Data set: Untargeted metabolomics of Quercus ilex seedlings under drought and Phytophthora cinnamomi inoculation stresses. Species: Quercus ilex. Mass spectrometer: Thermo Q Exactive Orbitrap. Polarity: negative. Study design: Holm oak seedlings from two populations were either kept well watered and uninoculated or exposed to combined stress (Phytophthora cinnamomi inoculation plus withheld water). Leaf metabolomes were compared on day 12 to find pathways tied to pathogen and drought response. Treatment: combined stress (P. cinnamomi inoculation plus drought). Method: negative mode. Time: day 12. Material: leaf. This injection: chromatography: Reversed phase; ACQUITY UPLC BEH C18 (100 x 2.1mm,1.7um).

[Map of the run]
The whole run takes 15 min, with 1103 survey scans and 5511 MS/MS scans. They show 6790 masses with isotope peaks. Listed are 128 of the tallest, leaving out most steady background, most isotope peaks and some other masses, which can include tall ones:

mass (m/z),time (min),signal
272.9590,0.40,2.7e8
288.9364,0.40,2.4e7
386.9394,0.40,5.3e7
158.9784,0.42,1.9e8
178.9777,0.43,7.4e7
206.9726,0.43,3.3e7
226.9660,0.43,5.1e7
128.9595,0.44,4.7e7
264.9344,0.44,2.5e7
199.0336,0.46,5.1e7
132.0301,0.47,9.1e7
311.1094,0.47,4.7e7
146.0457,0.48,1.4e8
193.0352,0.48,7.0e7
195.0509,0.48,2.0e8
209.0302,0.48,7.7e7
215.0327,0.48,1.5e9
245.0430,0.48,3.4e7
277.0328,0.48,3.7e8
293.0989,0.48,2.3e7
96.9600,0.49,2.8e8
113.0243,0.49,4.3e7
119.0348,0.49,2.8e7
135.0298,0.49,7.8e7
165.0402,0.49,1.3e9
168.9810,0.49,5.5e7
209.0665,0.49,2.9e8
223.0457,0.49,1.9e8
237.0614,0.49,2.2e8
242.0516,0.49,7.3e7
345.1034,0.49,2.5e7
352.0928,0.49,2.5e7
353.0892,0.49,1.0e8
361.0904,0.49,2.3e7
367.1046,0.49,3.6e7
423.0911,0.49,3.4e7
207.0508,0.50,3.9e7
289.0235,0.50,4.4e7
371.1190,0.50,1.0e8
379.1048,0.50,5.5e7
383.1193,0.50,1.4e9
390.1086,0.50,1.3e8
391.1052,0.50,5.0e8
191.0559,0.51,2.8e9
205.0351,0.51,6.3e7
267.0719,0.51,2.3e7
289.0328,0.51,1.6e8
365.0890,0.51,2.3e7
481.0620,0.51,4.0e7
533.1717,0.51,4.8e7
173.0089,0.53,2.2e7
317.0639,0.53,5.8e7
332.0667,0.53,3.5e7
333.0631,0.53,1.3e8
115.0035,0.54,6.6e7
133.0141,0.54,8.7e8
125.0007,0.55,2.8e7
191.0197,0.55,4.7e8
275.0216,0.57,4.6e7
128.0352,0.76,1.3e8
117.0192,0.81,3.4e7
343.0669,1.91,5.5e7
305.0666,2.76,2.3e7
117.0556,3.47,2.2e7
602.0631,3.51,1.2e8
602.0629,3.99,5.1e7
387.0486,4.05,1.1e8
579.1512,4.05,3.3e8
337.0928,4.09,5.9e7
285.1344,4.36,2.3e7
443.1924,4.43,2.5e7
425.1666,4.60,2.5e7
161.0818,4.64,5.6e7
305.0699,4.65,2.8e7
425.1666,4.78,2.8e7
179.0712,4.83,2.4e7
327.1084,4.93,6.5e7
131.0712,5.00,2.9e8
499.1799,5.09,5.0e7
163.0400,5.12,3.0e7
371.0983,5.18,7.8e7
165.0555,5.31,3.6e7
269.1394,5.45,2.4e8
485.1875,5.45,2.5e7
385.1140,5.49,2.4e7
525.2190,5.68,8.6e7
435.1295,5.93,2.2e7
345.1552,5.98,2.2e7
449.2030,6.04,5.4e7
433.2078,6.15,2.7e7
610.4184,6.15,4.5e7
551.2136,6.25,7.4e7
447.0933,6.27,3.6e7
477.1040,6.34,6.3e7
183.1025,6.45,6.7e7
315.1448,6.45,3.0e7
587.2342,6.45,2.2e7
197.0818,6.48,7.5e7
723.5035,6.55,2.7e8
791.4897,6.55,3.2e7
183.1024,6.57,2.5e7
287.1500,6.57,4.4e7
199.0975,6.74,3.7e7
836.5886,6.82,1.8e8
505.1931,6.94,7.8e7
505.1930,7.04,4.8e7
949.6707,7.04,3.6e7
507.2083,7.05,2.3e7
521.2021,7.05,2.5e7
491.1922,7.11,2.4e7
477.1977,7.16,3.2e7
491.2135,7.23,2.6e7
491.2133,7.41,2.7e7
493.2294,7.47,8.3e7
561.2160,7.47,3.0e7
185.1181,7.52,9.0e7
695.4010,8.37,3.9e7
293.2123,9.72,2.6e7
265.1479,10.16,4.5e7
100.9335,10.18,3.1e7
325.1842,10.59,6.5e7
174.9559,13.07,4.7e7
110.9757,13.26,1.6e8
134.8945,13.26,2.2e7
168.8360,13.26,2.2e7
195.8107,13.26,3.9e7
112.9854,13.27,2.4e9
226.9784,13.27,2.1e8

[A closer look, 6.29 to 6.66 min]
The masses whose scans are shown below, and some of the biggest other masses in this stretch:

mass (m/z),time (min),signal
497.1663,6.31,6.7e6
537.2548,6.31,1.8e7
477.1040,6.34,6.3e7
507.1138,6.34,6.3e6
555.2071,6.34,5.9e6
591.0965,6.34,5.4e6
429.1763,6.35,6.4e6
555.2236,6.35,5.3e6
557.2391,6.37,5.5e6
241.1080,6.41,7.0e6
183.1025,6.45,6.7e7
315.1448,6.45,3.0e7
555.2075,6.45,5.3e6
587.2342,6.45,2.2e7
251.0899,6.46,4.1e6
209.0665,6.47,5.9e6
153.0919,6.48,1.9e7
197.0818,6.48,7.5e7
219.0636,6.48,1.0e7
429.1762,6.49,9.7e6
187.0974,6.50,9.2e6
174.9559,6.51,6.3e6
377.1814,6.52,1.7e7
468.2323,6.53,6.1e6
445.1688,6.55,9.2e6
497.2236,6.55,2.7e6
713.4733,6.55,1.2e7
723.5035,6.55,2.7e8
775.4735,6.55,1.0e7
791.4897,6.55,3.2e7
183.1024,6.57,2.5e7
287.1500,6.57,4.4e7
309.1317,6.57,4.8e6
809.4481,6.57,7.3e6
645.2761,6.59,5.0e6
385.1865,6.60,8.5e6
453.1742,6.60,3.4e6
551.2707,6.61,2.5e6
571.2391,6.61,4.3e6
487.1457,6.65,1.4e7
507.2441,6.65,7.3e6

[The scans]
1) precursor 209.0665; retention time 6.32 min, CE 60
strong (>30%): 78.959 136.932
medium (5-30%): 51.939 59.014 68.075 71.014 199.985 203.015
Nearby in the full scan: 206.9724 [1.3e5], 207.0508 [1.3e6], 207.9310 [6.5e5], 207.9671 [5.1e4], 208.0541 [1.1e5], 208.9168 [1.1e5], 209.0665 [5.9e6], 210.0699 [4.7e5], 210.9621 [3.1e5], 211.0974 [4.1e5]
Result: Ion formula probably C7H13O7-. Much of the strong signal is not assigned to this ion.

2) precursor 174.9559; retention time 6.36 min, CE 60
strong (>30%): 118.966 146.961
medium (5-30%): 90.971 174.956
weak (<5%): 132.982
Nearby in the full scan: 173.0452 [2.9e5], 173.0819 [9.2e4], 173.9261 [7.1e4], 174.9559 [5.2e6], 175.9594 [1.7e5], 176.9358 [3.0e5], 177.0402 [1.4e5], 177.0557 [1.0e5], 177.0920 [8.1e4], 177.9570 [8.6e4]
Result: Probably not a sample metabolite as such: calcium adduct ion, CaC3H3O6-.

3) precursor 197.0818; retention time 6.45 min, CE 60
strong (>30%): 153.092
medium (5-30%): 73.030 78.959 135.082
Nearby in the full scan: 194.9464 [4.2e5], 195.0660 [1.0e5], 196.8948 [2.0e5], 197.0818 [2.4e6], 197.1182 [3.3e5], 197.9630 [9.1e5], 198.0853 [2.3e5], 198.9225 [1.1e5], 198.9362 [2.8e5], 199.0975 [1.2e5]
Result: Ion C10H13O4-, likely [M-H]- of C10H14O4; structure open.
Peak assignments:
  m/z 153.092 C9H13O2-
  m/z 135.082 C9H11O-
  m/z 73.030 C3H5O2-

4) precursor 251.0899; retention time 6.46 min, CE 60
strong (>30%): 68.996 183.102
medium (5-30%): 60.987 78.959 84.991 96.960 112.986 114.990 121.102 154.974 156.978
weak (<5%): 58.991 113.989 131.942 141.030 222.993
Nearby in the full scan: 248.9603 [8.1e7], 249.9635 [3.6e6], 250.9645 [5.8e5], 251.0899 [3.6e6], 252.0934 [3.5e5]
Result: Ion C11H16NaO5-, likely [M-H+HCOONa]- of C10H16O3; structure open. This ion alone may not settle the call.
Peak assignments:
  m/z 183.102 C10H15O3-
  m/z 121.102 C9H13-
  m/z 112.986 C2H2NaO4-
  m/z 84.991 CH2NaO3-
  m/z 68.996 CH2NaO2-

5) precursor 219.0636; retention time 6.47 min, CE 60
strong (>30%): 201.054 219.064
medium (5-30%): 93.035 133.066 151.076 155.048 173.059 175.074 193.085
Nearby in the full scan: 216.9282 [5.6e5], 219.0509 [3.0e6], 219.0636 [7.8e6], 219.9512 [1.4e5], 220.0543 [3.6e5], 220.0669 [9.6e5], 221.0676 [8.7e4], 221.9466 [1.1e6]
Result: Comes out with scan 3, and together they fit one molecule, C10H14O4, as [M-H]- there and [M+Na-2H]- here. The ion is then C10H12NaO4-.
Peak assignments:
  m/z 219.064 C10H12NaO4- precursor
  m/z 201.054 C10H10NaO3-
  m/z 175.074 C9H12NaO2-
  m/z 173.059 C9H10NaO2-
  m/z 155.048 C9H8NaO-
  m/z 151.076 C9H11O2-
  m/z 133.066 C9H9O-
  m/z 93.035 C6H5O-

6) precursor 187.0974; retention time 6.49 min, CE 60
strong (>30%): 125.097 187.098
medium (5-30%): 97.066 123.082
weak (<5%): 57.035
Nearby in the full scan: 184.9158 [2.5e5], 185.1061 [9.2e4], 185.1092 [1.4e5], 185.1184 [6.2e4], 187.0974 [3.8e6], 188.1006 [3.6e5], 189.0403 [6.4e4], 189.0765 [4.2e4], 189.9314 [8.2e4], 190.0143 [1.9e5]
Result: C9H16O4, seen as [M-H]-. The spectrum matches Azelaic acid, O=C(O)CCCCCCCC(=O)O (MSI level 2). Shorthand FA 9:1;O2.
Peak assignments:
  m/z 187.098 C9H15O4- precursor
  m/z 125.097 C8H13O-
  m/z 123.082 C8H11O-
  m/z 97.066 C6H9O-
  m/z 57.035 C3H5O-

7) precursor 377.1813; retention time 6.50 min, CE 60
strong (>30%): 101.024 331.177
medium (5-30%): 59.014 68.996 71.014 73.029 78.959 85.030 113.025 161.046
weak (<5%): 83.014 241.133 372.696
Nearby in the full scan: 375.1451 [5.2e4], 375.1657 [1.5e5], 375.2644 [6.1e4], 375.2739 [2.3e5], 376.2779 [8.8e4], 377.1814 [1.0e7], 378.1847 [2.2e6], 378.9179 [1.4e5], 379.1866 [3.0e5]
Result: Ion formula C17H29O9-; adduct and structure open.
Peak assignments:
  m/z 331.177 C16H27O7-
  m/z 161.046 C6H9O5-
  m/z 113.025 C5H5O3-
  m/z 101.024 C4H5O3-
  m/z 85.030 C4H5O2-
  m/z 83.014 C4H3O2-
  m/z 73.029 C3H5O2-
  m/z 71.014 C3H3O2-
  m/z 59.014 C2H3O2-

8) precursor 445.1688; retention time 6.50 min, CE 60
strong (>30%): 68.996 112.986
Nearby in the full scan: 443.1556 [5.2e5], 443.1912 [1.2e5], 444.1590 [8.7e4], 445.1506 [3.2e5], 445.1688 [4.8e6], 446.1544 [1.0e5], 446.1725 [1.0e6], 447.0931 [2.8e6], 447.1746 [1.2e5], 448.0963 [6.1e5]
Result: Ion formula C18H30NaO11-; adduct and structure open. This ion alone may not settle the call.
Peak assignments:
  m/z 112.986 C2H2NaO4-
  m/z 68.996 CH2NaO2-

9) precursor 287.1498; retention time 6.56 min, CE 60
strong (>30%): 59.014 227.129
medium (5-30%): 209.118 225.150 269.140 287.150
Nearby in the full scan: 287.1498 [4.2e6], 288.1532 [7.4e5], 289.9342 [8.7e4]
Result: Ion formula C14H23O6-; adduct and structure open.
Peak assignments:
  m/z 287.150 C14H23O6- precursor
  m/z 269.140 C14H21O5-
  m/z 227.129 C12H19O4-
  m/z 225.150 C13H21O3-
  m/z 209.118 C12H17O3-
  m/z 59.014 C2H3O2-

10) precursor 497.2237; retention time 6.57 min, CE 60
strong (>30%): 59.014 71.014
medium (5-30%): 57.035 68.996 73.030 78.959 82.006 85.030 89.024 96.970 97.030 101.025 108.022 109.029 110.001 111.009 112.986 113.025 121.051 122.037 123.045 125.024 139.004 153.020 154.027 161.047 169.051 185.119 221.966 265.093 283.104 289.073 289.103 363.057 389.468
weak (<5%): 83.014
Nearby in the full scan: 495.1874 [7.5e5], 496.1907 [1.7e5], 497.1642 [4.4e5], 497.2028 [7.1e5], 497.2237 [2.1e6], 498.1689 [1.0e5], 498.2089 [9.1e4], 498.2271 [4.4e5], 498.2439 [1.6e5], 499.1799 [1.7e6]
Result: Ion formula C21H37O13-; adduct and structure open.
Peak assignments:
  m/z 283.104 C10H19O9-
  m/z 265.093 C10H17O8-
  m/z 185.119 C10H17O3-
  m/z 169.051 C8H9O4-
  m/z 154.027 C7H6O4-•
  m/z 153.020 C7H5O4-
  m/z 125.024 C6H5O3-
  m/z 123.045 C7H7O2-
  m/z 121.051 C4H9O4-
  m/z 113.025 C5H5O3-
  m/z 111.009 C5H3O3-
  m/z 109.029 C6H5O2-
  m/z 101.025 C4H5O3-
  m/z 97.030 C5H5O2-
  m/z 89.024 C3H5O3-
  m/z 85.030 C4H5O2-
  m/z 83.014 C4H3O2-
  m/z 73.030 C3H5O2-
  m/z 71.014 C3H3O2-
  m/z 59.014 C2H3O2-
  m/z 57.035 C3H5O-

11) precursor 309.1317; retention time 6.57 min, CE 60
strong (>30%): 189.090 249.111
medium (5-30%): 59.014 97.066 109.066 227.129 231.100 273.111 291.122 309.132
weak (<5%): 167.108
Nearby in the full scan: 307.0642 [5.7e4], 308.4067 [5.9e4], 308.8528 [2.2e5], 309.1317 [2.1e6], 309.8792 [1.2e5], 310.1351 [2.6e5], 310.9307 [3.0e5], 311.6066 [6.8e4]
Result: Ion C14H22NaO6-, likely [M+Na-2H]- of C14H24O6; structure open. This ion alone may not settle the call.
Peak assignments:
  m/z 309.132 C14H22NaO6- precursor
  m/z 291.122 C14H20NaO5-
  m/z 249.111 C12H18NaO4-
  m/z 231.100 C12H16NaO3-
  m/z 227.129 C12H19O4-
  m/z 189.090 C10H14NaO2-
  m/z 167.108 C10H15O2-
  m/z 109.066 C7H9O-
  m/z 97.066 C6H9O-
  m/z 59.014 C2H3O2-

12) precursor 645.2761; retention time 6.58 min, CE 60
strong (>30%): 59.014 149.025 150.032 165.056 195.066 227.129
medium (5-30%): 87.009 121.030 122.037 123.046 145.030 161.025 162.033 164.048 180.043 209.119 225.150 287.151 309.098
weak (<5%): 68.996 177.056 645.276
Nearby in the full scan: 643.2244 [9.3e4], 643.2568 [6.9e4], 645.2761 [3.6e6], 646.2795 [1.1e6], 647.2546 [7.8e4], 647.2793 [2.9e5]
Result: Ion C30H45O15-, likely [M-H]- of C30H46O15; structure open.
Peak assignments:
  m/z 645.276 C30H45O15- precursor
  m/z 309.098 C15H17O7-
  m/z 287.151 C14H23O6-
  m/z 227.129 C12H19O4-
  m/z 225.150 C13H21O3-
  m/z 209.119 C12H17O3-
  m/z 195.066 C10H11O4-
  m/z 177.056 C10H9O3-
  m/z 165.056 C9H9O3-
  m/z 161.025 C9H5O3-
  m/z 150.032 C8H6O3-•
  m/z 149.025 C8H5O3-
  m/z 145.030 C9H5O2-
  m/z 123.046 C7H7O2-
  m/z 121.030 C7H5O2-
  m/z 87.009 C3H3O3-
  m/z 59.014 C2H3O2-

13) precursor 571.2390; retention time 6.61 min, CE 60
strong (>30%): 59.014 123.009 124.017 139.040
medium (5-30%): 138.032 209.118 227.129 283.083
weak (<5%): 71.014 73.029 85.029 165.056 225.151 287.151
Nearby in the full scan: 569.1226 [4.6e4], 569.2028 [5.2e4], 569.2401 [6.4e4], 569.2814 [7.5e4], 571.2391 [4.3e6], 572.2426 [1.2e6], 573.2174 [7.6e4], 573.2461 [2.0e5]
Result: Ion C27H39O13-, likely [M-H]- of C27H40O13; structure open.
Peak assignments:
  m/z 287.151 C14H23O6-
  m/z 283.083 C13H15O7-
  m/z 227.129 C12H19O4-
  m/z 225.151 C13H21O3-
  m/z 209.118 C12H17O3-
  m/z 165.056 C9H9O3-
  m/z 139.040 C7H7O3-
  m/z 124.017 C6H4O3-•
  m/z 85.029 C4H5O2-
  m/z 73.029 C3H5O2-
  m/z 71.014 C3H3O2-
  m/z 59.014 C2H3O2-

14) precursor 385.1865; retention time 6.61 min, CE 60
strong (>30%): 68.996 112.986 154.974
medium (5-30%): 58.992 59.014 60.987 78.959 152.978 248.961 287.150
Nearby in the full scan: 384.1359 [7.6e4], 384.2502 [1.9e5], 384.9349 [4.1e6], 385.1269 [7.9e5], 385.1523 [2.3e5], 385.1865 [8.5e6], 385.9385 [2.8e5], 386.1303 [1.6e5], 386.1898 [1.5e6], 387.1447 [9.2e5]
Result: Ion formula probably C19H29O8-. This ion alone may not settle the call. Much of the strong signal is not assigned to this ion.

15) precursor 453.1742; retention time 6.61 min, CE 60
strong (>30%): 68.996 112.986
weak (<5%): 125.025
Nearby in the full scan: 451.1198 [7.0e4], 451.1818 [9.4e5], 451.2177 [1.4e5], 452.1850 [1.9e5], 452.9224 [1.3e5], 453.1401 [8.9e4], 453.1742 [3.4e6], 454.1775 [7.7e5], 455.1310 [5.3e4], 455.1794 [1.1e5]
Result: Ion formula C20H30NaO10-; adduct and structure open. This ion alone may not settle the call.
Peak assignments:
  m/z 125.025 C6H5O3-
  m/z 112.986 C2H2NaO4-
  m/z 68.996 CH2NaO2-

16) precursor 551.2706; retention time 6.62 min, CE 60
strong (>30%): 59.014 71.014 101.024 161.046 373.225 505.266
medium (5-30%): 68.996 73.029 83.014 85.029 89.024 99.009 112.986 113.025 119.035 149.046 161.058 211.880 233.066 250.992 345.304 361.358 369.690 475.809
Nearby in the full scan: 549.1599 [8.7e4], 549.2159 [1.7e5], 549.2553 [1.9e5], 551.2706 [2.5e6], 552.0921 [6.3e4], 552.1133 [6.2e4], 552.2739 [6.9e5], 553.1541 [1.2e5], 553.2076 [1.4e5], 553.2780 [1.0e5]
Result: Ion formula C25H43O13-; adduct and structure open.
Peak assignments:
  m/z 505.266 C24H41O11-
  m/z 161.046 C6H9O5-
  m/z 149.046 C5H9O5-
  m/z 119.035 C4H7O4-
  m/z 113.025 C5H5O3-
  m/z 101.024 C4H5O3-
  m/z 99.009 C4H3O3-
  m/z 89.024 C3H5O3-
  m/z 85.029 C4H5O2-
  m/z 83.014 C4H3O2-
  m/z 73.029 C3H5O2-
  m/z 71.014 C3H3O2-
  m/z 59.014 C2H3O2-

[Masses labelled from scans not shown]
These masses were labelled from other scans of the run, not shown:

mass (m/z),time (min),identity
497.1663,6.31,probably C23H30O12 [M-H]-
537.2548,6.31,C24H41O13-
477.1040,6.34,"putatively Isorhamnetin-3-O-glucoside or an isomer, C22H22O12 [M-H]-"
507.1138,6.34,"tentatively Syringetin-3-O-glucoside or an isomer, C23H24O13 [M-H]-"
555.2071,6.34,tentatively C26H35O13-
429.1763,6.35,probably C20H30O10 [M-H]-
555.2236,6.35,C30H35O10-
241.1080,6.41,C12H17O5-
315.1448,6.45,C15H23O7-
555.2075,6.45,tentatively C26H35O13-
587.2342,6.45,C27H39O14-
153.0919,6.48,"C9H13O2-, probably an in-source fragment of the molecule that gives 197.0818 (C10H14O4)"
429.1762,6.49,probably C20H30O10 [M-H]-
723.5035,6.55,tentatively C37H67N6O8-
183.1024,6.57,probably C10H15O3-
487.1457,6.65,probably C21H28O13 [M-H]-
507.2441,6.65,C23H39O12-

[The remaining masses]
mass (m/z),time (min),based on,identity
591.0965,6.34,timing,probably [M+CF3COO]- of the molecule that gives 477.1040 (putatively Isorhamnetin-3-O-glucoside or an isomer)
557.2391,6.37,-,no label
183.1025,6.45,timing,probably [M-H]- of the molecule that gives 251.0899 (C10H16O3)
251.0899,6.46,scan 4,probably C10H16O3 [M-H+HCOONa]-
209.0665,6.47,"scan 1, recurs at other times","tentatively C7H13O7- (the spectrum may be mixed) (perhaps background, or a peak's tail)"
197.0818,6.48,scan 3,probably C10H14O4 [M-H]-
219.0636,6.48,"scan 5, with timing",probably [M+Na-2H]- of the molecule that gives 197.0818 (C10H14O4)
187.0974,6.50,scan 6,"putatively Azelaic acid, C9H16O4 [M-H]-"
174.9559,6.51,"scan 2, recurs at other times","probably a calcium adduct ion (perhaps background, or a peak's tail)"
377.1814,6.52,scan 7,C17H29O9-
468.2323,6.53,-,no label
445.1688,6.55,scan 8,probably C18H30NaO11-
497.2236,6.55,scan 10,C21H37O13-
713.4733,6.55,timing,probably [M+Cl]- of the molecule that gives 723.5035 (tentatively C36H66N6O6)
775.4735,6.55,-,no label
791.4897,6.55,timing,probably [M+HCOO+HCOONa]- of the molecule that gives 723.5035 (tentatively C36H66N6O6)
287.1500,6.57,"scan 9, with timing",probably [M-H]- of the molecule that gives 309.1317 (C14H24O6)
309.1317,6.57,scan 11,probably C14H24O6 [M+Na-2H]-
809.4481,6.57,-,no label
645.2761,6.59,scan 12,probably C30H46O15 [M-H]-
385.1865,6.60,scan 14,tentatively C19H29O8- (the spectrum may be mixed)
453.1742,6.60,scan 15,probably C20H30NaO10-
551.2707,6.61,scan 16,C25H43O13-
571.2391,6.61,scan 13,probably C27H40O13 [M-H]-

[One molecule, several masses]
- At 6.34 min, 2 masses probably come from one molecule, putatively Isorhamnetin-3-O-glucoside or an isomer (C22H22O12): 477.1040 [M-H]- and 591.0965 [M+CF3COO]-.
- At 6.46 min, 2 masses probably come from one molecule, C10H16O3: 251.0899 [M-H+HCOONa]- and 183.1025 [M-H]-.
- At 6.48 min, 3 masses probably come from one molecule, C10H14O4: 197.0818 [M-H]-, 219.0636 [M+Na-2H]- and 153.0919 fragment.
- At 6.55 min, 3 masses probably come from one molecule, C36H66N6O6: 723.5035 [M+HCOO]-, 713.4733 [M+Cl]- and 791.4897 [M+HCOO+HCOONa]-.
- At 6.57 min, 2 masses probably come from one molecule, C14H24O6: 309.1317 [M+Na-2H]- and 287.1500 [M-H]-.